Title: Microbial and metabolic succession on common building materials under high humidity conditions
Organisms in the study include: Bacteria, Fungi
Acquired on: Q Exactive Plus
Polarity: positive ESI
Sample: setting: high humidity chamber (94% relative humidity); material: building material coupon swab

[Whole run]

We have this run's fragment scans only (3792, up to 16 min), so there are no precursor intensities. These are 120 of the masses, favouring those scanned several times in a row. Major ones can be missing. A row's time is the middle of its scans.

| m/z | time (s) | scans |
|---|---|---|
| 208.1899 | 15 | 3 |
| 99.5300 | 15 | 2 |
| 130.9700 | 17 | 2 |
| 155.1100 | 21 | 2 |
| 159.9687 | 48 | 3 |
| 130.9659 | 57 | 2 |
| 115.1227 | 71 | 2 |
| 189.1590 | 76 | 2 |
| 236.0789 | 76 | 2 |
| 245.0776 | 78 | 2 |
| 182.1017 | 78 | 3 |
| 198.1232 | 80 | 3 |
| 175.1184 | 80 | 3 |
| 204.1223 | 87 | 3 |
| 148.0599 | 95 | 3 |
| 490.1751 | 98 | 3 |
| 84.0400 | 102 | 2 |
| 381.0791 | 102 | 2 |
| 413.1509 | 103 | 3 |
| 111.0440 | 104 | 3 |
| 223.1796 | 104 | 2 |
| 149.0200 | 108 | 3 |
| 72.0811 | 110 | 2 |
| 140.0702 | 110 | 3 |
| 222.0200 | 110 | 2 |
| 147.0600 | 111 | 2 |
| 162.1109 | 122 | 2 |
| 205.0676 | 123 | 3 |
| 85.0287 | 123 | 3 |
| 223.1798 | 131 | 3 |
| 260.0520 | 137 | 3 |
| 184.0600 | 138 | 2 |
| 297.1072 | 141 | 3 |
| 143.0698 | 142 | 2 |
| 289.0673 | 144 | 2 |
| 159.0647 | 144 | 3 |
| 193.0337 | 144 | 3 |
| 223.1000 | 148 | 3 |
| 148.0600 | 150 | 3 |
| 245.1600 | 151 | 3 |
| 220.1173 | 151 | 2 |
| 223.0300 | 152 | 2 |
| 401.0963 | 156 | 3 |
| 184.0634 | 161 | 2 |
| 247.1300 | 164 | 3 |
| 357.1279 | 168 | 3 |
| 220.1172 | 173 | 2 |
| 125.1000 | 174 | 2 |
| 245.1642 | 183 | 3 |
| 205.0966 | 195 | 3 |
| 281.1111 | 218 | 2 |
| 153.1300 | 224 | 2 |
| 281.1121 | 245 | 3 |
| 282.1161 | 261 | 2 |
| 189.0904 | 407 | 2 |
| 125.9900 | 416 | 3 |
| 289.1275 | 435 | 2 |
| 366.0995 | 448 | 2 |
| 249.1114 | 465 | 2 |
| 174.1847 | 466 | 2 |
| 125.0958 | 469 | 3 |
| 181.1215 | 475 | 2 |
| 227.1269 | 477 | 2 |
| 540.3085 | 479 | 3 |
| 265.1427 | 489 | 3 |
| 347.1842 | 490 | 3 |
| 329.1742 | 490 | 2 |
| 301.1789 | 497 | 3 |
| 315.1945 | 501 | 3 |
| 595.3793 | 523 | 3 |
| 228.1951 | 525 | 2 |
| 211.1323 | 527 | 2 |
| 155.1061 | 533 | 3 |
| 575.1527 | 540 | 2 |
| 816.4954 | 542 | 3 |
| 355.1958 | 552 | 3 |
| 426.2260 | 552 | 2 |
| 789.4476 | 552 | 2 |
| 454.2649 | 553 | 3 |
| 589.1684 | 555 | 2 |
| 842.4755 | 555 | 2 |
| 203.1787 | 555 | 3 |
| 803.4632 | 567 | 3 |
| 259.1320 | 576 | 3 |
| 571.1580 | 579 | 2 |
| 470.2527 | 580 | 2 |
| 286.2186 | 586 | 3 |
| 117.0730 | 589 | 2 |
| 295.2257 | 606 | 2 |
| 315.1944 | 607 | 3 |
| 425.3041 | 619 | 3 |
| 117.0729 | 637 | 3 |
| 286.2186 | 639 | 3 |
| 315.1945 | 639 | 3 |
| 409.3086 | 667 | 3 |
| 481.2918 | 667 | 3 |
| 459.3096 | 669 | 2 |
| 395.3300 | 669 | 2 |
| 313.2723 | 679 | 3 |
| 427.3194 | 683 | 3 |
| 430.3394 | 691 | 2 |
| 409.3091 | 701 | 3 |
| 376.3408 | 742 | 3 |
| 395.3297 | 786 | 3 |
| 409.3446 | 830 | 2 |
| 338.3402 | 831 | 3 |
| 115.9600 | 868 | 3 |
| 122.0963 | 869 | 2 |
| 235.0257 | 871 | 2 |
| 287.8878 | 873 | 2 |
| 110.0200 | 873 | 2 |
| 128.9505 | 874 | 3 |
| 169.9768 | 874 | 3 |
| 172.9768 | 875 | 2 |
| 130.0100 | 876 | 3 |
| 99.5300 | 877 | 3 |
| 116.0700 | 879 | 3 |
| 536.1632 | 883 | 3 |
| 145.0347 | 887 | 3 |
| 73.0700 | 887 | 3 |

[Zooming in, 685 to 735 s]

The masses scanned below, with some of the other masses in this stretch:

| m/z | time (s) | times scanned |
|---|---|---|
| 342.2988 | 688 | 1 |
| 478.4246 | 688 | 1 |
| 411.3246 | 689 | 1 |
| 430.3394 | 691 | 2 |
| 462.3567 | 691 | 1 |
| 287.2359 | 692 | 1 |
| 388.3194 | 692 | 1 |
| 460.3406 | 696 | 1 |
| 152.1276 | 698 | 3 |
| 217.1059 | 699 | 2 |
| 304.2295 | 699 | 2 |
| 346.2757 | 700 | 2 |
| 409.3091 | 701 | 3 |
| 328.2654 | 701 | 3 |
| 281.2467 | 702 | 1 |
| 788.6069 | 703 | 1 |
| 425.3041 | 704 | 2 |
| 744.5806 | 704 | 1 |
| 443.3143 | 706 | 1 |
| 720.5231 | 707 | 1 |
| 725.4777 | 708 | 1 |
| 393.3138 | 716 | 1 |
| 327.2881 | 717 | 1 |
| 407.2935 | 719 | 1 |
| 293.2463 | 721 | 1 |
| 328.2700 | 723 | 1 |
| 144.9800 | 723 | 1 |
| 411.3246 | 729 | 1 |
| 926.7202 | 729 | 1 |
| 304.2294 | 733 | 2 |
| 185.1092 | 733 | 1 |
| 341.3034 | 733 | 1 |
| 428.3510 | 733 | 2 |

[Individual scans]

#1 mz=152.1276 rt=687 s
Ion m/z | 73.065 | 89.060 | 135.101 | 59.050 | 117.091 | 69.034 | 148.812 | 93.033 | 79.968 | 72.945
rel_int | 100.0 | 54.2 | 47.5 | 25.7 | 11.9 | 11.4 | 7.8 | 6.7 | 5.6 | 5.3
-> Likely 2-(2-Ethoxyethoxy)ethanol, CCOCCOCCO (C6H14O3, [M+NH4]+). (p = 0.80). Class: Organooxygen compounds.
Candidates for C6H14O3 [M+NH4]+, with the chance of each: 2-(2-Ethoxyethoxy)ethanol, CCOCCOCCO 80% | not listed 20%
Peaks: 135.101 C6H15O3+ loss of NH3 | 117.091 C6H13O2+ loss of H2O + NH3 | 89.060 C4H9O2+ | 73.065 C4H9O+ | 69.034 C4H5O+ | 59.050 C3H7O+

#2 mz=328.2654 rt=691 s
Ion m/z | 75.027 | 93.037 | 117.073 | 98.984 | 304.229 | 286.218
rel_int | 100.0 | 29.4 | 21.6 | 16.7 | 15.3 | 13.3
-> Tentative formulas, best first: C19H38NOS+ 0.42.

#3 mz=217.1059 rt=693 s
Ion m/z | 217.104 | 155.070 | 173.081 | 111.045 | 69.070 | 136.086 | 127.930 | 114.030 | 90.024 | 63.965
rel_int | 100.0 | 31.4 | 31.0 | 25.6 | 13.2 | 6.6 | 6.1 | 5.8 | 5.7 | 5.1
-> Tentative formulas, best first: C10H17O5+ 0.74. The first would be C10H16O5 as [M+H]+. Assuming C10H17O5+: assigned product ions: 173.081 C8H13O4+, 155.070 C8H11O3+, 111.045 C6H7O2+, 69.070 C5H9+.

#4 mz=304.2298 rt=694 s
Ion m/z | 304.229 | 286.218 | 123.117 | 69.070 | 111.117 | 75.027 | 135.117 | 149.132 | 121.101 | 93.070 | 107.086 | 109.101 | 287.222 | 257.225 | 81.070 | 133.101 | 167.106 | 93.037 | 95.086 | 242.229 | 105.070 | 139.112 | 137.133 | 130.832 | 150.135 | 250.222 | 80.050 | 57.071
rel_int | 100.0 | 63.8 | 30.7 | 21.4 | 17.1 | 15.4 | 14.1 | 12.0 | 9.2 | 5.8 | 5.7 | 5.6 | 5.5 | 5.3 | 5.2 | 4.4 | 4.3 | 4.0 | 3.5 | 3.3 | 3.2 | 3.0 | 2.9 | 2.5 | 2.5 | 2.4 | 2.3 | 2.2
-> By mass alone: 111.117 C8H15+, 95.086 C7H11+, 93.070 C7H9+, 81.070 C6H9+, 69.070 C5H9+.

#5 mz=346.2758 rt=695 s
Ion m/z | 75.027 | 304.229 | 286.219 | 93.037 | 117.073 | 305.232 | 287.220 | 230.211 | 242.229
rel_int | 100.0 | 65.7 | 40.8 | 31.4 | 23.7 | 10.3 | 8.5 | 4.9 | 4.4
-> Precursor loses C3H6 to 304.229. Tentative formulas, best first: C19H40NO2S+ 0.13.

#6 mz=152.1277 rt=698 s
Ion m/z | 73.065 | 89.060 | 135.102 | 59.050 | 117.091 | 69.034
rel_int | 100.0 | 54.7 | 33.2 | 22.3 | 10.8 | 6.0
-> Likely 2-(2-Ethoxyethoxy)ethanol, CCOCCOCCO (C6H14O3, [M+NH4]+). (p = 0.81).
Candidates for C6H14O3 [M+NH4]+, with the chance of each: 2-(2-Ethoxyethoxy)ethanol, CCOCCOCCO 81% | not listed 19%
Peaks: 135.102 C6H15O3+ loss of NH3 | 117.091 C6H13O2+ loss of H2O + NH3 | 89.060 C4H9O2+ | 73.065 C4H9O+ | 69.034 C4H5O+ | 59.050 C3H7O+

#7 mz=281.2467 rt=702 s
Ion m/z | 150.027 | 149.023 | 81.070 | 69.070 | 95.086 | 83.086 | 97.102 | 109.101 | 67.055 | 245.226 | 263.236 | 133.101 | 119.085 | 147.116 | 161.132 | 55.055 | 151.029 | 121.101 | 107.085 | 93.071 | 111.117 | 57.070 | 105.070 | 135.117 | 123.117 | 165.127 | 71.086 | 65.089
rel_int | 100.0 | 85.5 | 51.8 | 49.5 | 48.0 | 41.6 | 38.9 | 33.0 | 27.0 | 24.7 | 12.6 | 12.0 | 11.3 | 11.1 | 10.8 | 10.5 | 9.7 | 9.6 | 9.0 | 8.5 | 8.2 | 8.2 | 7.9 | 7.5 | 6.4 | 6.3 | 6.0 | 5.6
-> Ion formula C18H33O2+; adduct and structure open. (p = 1.00).
Peaks: 263.236 C18H31O+ loss of H2O | 245.226 C18H29+ loss of 2 H2O | 165.127 C11H17O+ loss of C7H16O | 147.116 C11H15+ | 135.117 C10H15+ loss of C8H18O2 | 133.101 C10H13+ | 123.117 C9H15+ loss of C9H18O2 | 121.101 C9H13+ loss of C9H20O2 | 119.085 C9H11+ | 111.117 C8H15+ loss of C10H18O2 | 109.101 C8H13+ loss of C10H20O2 | 107.085 C8H11+ loss of C10H22O2 | 105.070 C8H9+ | 97.102 C7H13+ loss of C11H20O2 | 95.086 C7H11+ loss of C11H22O2 | 93.071 C7H9+ loss of C11H24O2 | 83.086 C6H11+ loss of C12H22O2 | 81.070 C6H9+ | 71.086 C5H11+ | 69.070 C5H9+ | 67.055 C5H7+ | 57.070 C4H9+ | 55.055 C4H7+

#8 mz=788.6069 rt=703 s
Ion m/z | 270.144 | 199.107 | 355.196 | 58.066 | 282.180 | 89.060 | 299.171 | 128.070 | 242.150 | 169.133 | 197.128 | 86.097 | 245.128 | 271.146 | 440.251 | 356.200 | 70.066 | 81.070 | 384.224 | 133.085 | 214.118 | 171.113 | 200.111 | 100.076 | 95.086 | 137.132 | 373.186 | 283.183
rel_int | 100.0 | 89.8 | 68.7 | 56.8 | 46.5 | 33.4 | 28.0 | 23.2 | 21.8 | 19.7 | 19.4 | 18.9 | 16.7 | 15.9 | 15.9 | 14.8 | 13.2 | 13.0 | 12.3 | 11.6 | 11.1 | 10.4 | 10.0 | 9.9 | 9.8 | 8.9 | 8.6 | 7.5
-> Ion formula C40H86NO13+; adduct and structure open. A better scan would help confirm this.

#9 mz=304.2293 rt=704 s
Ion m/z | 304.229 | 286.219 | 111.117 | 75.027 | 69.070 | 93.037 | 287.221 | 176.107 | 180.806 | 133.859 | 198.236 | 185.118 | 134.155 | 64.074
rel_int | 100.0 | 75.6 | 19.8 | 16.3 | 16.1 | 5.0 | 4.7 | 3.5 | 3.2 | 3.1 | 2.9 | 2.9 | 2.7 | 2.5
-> Precursor loses H2O to 286.219. Tentative formulas, best first: C16H34NO2S+ 0.53. The first would be C16H33NO2S as [M+H]+. Assuming C16H34NO2S+: peaks explained: 286.219 C16H32NOS+, 111.117 C8H15+, 93.037 C3H9OS+, 75.027 C3H7S+, 69.070 C5H9+.

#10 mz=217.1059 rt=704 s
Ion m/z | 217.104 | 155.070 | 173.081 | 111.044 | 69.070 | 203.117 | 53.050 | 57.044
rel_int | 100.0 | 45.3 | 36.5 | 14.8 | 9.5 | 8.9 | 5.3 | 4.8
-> Tentative formulas, best first: C10H17O5+ 0.68. The first would be C10H16O5 as [M+H]+. Assuming C10H17O5+: fragments: 173.081 C8H13O4+, 155.070 C8H11O3+, 111.044 C6H7O2+, 69.070 C5H9+.

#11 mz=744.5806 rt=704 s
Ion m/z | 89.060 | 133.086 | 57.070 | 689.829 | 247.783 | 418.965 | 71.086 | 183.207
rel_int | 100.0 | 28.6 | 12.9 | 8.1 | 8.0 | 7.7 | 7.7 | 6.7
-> Tentatively CCCCCCCCCCCCCCCCOCCOCCOCCOCCOCCOCCOCCOCCOCCOCCOCCO or a related isomer (C38H78O12, [M+NH4]+). (p = 0.62). Class: Organooxygen compounds.
Peaks: 133.086 C6H13O3+ | 89.060 C4H9O2+ | 71.086 C5H11+ | 57.070 C4H9+

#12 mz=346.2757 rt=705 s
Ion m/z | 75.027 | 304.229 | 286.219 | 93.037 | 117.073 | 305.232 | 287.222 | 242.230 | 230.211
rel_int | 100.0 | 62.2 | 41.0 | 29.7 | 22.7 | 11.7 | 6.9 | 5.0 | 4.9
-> Precursor loses C3H6 to 304.229. Tentative formulas, best first: C19H40NO2S+ 0.10.

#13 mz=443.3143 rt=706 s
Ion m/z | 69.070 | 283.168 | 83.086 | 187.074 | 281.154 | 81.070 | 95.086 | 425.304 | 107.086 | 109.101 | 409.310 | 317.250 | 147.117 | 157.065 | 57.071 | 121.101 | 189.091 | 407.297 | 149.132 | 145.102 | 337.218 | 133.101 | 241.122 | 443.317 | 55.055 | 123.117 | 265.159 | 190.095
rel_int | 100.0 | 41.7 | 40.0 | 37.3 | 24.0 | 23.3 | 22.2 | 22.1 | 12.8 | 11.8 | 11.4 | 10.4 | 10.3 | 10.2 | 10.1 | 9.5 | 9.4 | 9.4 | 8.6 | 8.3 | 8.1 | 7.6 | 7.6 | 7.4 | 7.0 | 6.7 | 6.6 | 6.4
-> Ion C28H43O4+, likely [M+H]+ of C28H42O4; structure open. (p = 0.88).
Peaks: 443.317 precursor | 425.304 C28H41O3+ loss of H2O | 241.122 C16H17O2+ | 189.091 C12H13O2+ | 187.074 C12H11O2+ | 157.065 C11H9O+ | 149.132 C11H17+ | 147.117 C11H15+ | 145.102 C11H13+ | 133.101 C10H13+ | 123.117 C9H15+ | 121.101 C9H13+ | 109.101 C8H13+ | 107.086 C8H11+ | 95.086 C7H11+ | 83.086 C6H11+ | 81.070 C6H9+ | 69.070 C5H9+ | 57.071 C4H9+ | 55.055 C4H7+

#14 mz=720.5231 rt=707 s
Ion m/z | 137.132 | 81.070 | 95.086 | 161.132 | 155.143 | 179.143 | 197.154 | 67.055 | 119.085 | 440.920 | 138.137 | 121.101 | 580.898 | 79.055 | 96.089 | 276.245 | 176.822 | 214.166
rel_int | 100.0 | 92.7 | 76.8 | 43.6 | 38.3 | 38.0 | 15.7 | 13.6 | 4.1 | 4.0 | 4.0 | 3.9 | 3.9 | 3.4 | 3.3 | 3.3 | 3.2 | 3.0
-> Tentative formulas, best first: C38H74NO11+ 0.58. Assuming C38H74NO11+: fragment formulas: 197.154 C12H21O2+, 179.143 C12H19O+, 161.132 C12H17+, 155.143 C10H19O+, 137.132 C10H17+, 119.085 C9H11+, 95.086 C7H11+, 81.070 C6H9+, 67.055 C5H7+.

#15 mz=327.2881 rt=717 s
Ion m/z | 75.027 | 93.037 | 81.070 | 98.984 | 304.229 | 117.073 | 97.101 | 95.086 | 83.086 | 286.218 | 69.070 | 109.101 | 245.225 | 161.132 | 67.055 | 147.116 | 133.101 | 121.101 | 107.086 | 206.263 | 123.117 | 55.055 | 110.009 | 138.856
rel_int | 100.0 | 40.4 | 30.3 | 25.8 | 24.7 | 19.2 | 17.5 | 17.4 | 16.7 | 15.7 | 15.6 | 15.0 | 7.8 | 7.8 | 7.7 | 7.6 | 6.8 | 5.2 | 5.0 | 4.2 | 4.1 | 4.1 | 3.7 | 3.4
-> By mass alone: 121.101 C9H13+, 109.101 C8H13+, 97.101 C7H13+, 95.086 C7H11+, 83.086 C6H11+, 81.070 C6H9+, 69.070 C5H9+, 67.055 C5H7+.

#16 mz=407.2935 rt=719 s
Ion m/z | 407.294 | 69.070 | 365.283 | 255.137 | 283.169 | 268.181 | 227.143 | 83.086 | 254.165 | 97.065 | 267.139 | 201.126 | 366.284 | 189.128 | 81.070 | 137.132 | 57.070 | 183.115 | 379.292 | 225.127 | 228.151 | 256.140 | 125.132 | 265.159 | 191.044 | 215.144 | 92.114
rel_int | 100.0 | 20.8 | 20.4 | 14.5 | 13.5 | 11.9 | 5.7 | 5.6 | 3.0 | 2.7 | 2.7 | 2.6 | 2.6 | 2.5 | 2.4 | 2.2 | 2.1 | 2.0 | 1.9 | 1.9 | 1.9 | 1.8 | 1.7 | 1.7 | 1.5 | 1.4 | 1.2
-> Ion C28H39O2+, likely [M+H]+ of C28H38O2; structure open. (p = 0.74).
Candidates for C28H38O2 [M+H]+, with the chance of each: gymnasterone D, CC(C)C(C)C=CC(C)C1CC(=O)C2=C3C=CC4=CC(=O)CCC4(C)C3CCC21C 22% | not listed 78%
Peaks: 407.294 precursor | 365.283 C26H37O+ loss of C2H2O | 283.169 C19H23O2+ loss of C9H16 | 267.139 C18H19O2+ loss of C10H20 | 265.159 C19H21O+ loss of C9H18O | 255.137 C17H19O2+ loss of C11H20 | 254.165 C18H22O+• | 227.143 C16H19O+ loss of C12H20O | 225.127 C16H17O+ loss of C12H22O | 189.128 C13H17O+ | 137.132 C10H17+ | 125.132 C9H17+ | 97.065 C6H9O+ | 83.086 C6H11+ | 81.070 C6H9+ | 69.070 C5H9+ | 57.070 C4H9+

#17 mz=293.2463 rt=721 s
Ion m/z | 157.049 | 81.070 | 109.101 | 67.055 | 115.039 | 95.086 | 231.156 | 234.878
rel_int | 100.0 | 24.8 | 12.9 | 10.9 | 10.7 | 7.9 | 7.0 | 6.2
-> Tentative composition C19H33O2+. Some main peaks are unassigned, so the spectrum may be mixed.

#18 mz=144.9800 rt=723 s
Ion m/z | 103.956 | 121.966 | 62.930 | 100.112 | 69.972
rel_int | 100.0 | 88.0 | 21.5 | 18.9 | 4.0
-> Likely inorganic or metal-containing ion. (p = 0.80)

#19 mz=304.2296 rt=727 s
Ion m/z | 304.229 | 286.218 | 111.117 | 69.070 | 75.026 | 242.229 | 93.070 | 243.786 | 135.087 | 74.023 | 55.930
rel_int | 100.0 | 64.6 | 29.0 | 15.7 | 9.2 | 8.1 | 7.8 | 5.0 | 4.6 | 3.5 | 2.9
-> By mass alone: 111.117 C8H15+, 93.070 C7H9+, 74.023 C2H4NO2+, 69.070 C5H9+.

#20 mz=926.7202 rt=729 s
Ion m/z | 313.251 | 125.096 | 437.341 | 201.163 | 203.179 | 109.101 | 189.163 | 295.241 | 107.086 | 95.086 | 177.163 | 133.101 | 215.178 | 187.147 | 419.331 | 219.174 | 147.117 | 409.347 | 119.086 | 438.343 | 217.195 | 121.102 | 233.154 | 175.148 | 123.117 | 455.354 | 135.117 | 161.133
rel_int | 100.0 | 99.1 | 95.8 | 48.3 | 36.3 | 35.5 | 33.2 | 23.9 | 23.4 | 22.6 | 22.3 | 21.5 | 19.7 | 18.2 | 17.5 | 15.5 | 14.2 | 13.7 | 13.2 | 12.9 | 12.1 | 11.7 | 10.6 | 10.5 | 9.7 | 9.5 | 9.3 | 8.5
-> Tentative composition C60H96NO6+. (p = 0.59).
Peaks: 437.341 C30H45O2+ | 419.331 C30H43O+ | 409.347 C29H45O+ | 313.251 C22H33O+ | 295.241 C22H31+ | 233.154 C15H21O2+ | 219.174 C15H23O+ | 217.195 C16H25+ | 203.179 C15H23+ | 201.163 C15H21+ | 189.163 C14H21+ | 187.147 C14H19+ | 177.163 C13H21+ | 175.148 C13H19+ | 161.133 C12H17+ | 147.117 C11H15+ | 135.117 C10H15+ | 133.101 C10H13+ | 125.096 C8H13O+ | 123.117 C9H15+ | 121.102 C9H13+ | 119.086 C9H11+ | 109.101 C8H13+ | 107.086 C8H11+ | 95.086 C7H11+

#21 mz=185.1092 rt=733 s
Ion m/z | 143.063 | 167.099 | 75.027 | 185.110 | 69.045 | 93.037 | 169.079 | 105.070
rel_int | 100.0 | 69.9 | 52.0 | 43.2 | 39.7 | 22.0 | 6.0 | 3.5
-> Precursor loses H2O to 167.099, C3H6 to 143.063. By mass alone: 69.045 C3H5N2+.

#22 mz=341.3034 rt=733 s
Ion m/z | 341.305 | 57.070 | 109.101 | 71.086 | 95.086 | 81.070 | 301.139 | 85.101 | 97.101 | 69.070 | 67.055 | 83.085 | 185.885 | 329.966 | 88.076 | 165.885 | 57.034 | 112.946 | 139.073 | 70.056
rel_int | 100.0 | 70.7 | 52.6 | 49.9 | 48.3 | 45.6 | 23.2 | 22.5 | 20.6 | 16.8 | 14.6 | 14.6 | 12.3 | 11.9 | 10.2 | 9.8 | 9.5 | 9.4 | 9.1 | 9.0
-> Likely the lipid MG 18:0 (C21H42O4, [M+H-H2O]+). (p = 0.78).
Peaks: 341.305 precursor | 109.101 C8H13+ | 97.101 C7H13+ | 95.086 C7H11+ | 85.101 C6H13+ | 83.085 C6H11+ | 81.070 C6H9+ | 71.086 C5H11+ | 69.070 C5H9+ | 67.055 C5H7+ | 57.070 C4H9+ | 57.034 C3H5O+

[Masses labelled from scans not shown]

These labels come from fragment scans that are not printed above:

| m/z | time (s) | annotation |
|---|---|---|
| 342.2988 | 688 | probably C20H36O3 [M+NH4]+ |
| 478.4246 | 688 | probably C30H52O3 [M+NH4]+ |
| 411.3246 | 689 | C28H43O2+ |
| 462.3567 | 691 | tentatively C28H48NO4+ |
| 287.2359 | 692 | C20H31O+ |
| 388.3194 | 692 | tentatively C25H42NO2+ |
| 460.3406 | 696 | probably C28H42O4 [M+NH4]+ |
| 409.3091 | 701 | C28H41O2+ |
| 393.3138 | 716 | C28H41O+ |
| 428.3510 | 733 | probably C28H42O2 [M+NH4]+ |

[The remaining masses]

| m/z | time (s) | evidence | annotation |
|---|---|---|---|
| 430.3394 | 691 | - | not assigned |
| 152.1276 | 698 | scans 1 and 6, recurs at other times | likely 2-(2-Ethoxyethoxy)ethanol, C6H14O3 [M+NH4]+, usually a lab contaminant (perhaps background, or a peak's tail) |
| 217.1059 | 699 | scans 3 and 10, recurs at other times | not assigned (perhaps background, or a peak's tail) |
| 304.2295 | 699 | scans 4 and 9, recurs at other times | not assigned (perhaps background, or a peak's tail) |
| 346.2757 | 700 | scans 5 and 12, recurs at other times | not assigned (perhaps background, or a peak's tail) |
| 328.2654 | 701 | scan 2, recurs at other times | not assigned (perhaps background, or a peak's tail) |
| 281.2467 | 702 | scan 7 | C18H33O2+ |
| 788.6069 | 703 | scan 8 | probably C40H86NO13+ |
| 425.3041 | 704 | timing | probably [M+H-H2O]+ of the molecule that gives 443.3143 (C28H42O4) |
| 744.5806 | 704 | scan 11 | tentatively CCCCCCCCCCCCCCCCOCCOCCOCCOCCOCCOCCOCCOCCOCCOCCOCCO or an isomer, C38H78O12 [M+NH4]+, usually a lab contaminant |
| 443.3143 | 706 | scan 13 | probably C28H42O4 [M+H]+ |
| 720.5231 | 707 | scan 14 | not assigned |
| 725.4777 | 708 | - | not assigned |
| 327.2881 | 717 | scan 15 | not assigned |
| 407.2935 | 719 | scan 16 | probably C28H38O2 [M+H]+ |
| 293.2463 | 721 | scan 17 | tentatively C19H33O2+ (the spectrum may be mixed) |
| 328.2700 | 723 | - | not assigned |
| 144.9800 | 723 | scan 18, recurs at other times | probably an inorganic or metal-containing ion (perhaps background, or a peak's tail) |
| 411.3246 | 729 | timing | probably [M+H]+ of the molecule that gives 428.3510 (C28H42O2) |
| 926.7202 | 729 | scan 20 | tentatively C60H96NO6+ |
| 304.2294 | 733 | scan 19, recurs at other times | not assigned (perhaps background, or a peak's tail) |
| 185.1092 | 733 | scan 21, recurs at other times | not assigned (perhaps background, or a peak's tail) |
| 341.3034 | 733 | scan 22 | likely MG 18:0, C21H42O4 [M+H-H2O]+ |

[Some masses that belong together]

- At 706 s, 2 masses probably come from one molecule, C28H42O4: 443.3143 [M+H]+ and 425.3041 [M+H-H2O]+.
- At 733 s, 2 masses probably come from one molecule, C28H42O2: 428.3510 [M+NH4]+ and 411.3246 [M+H]+.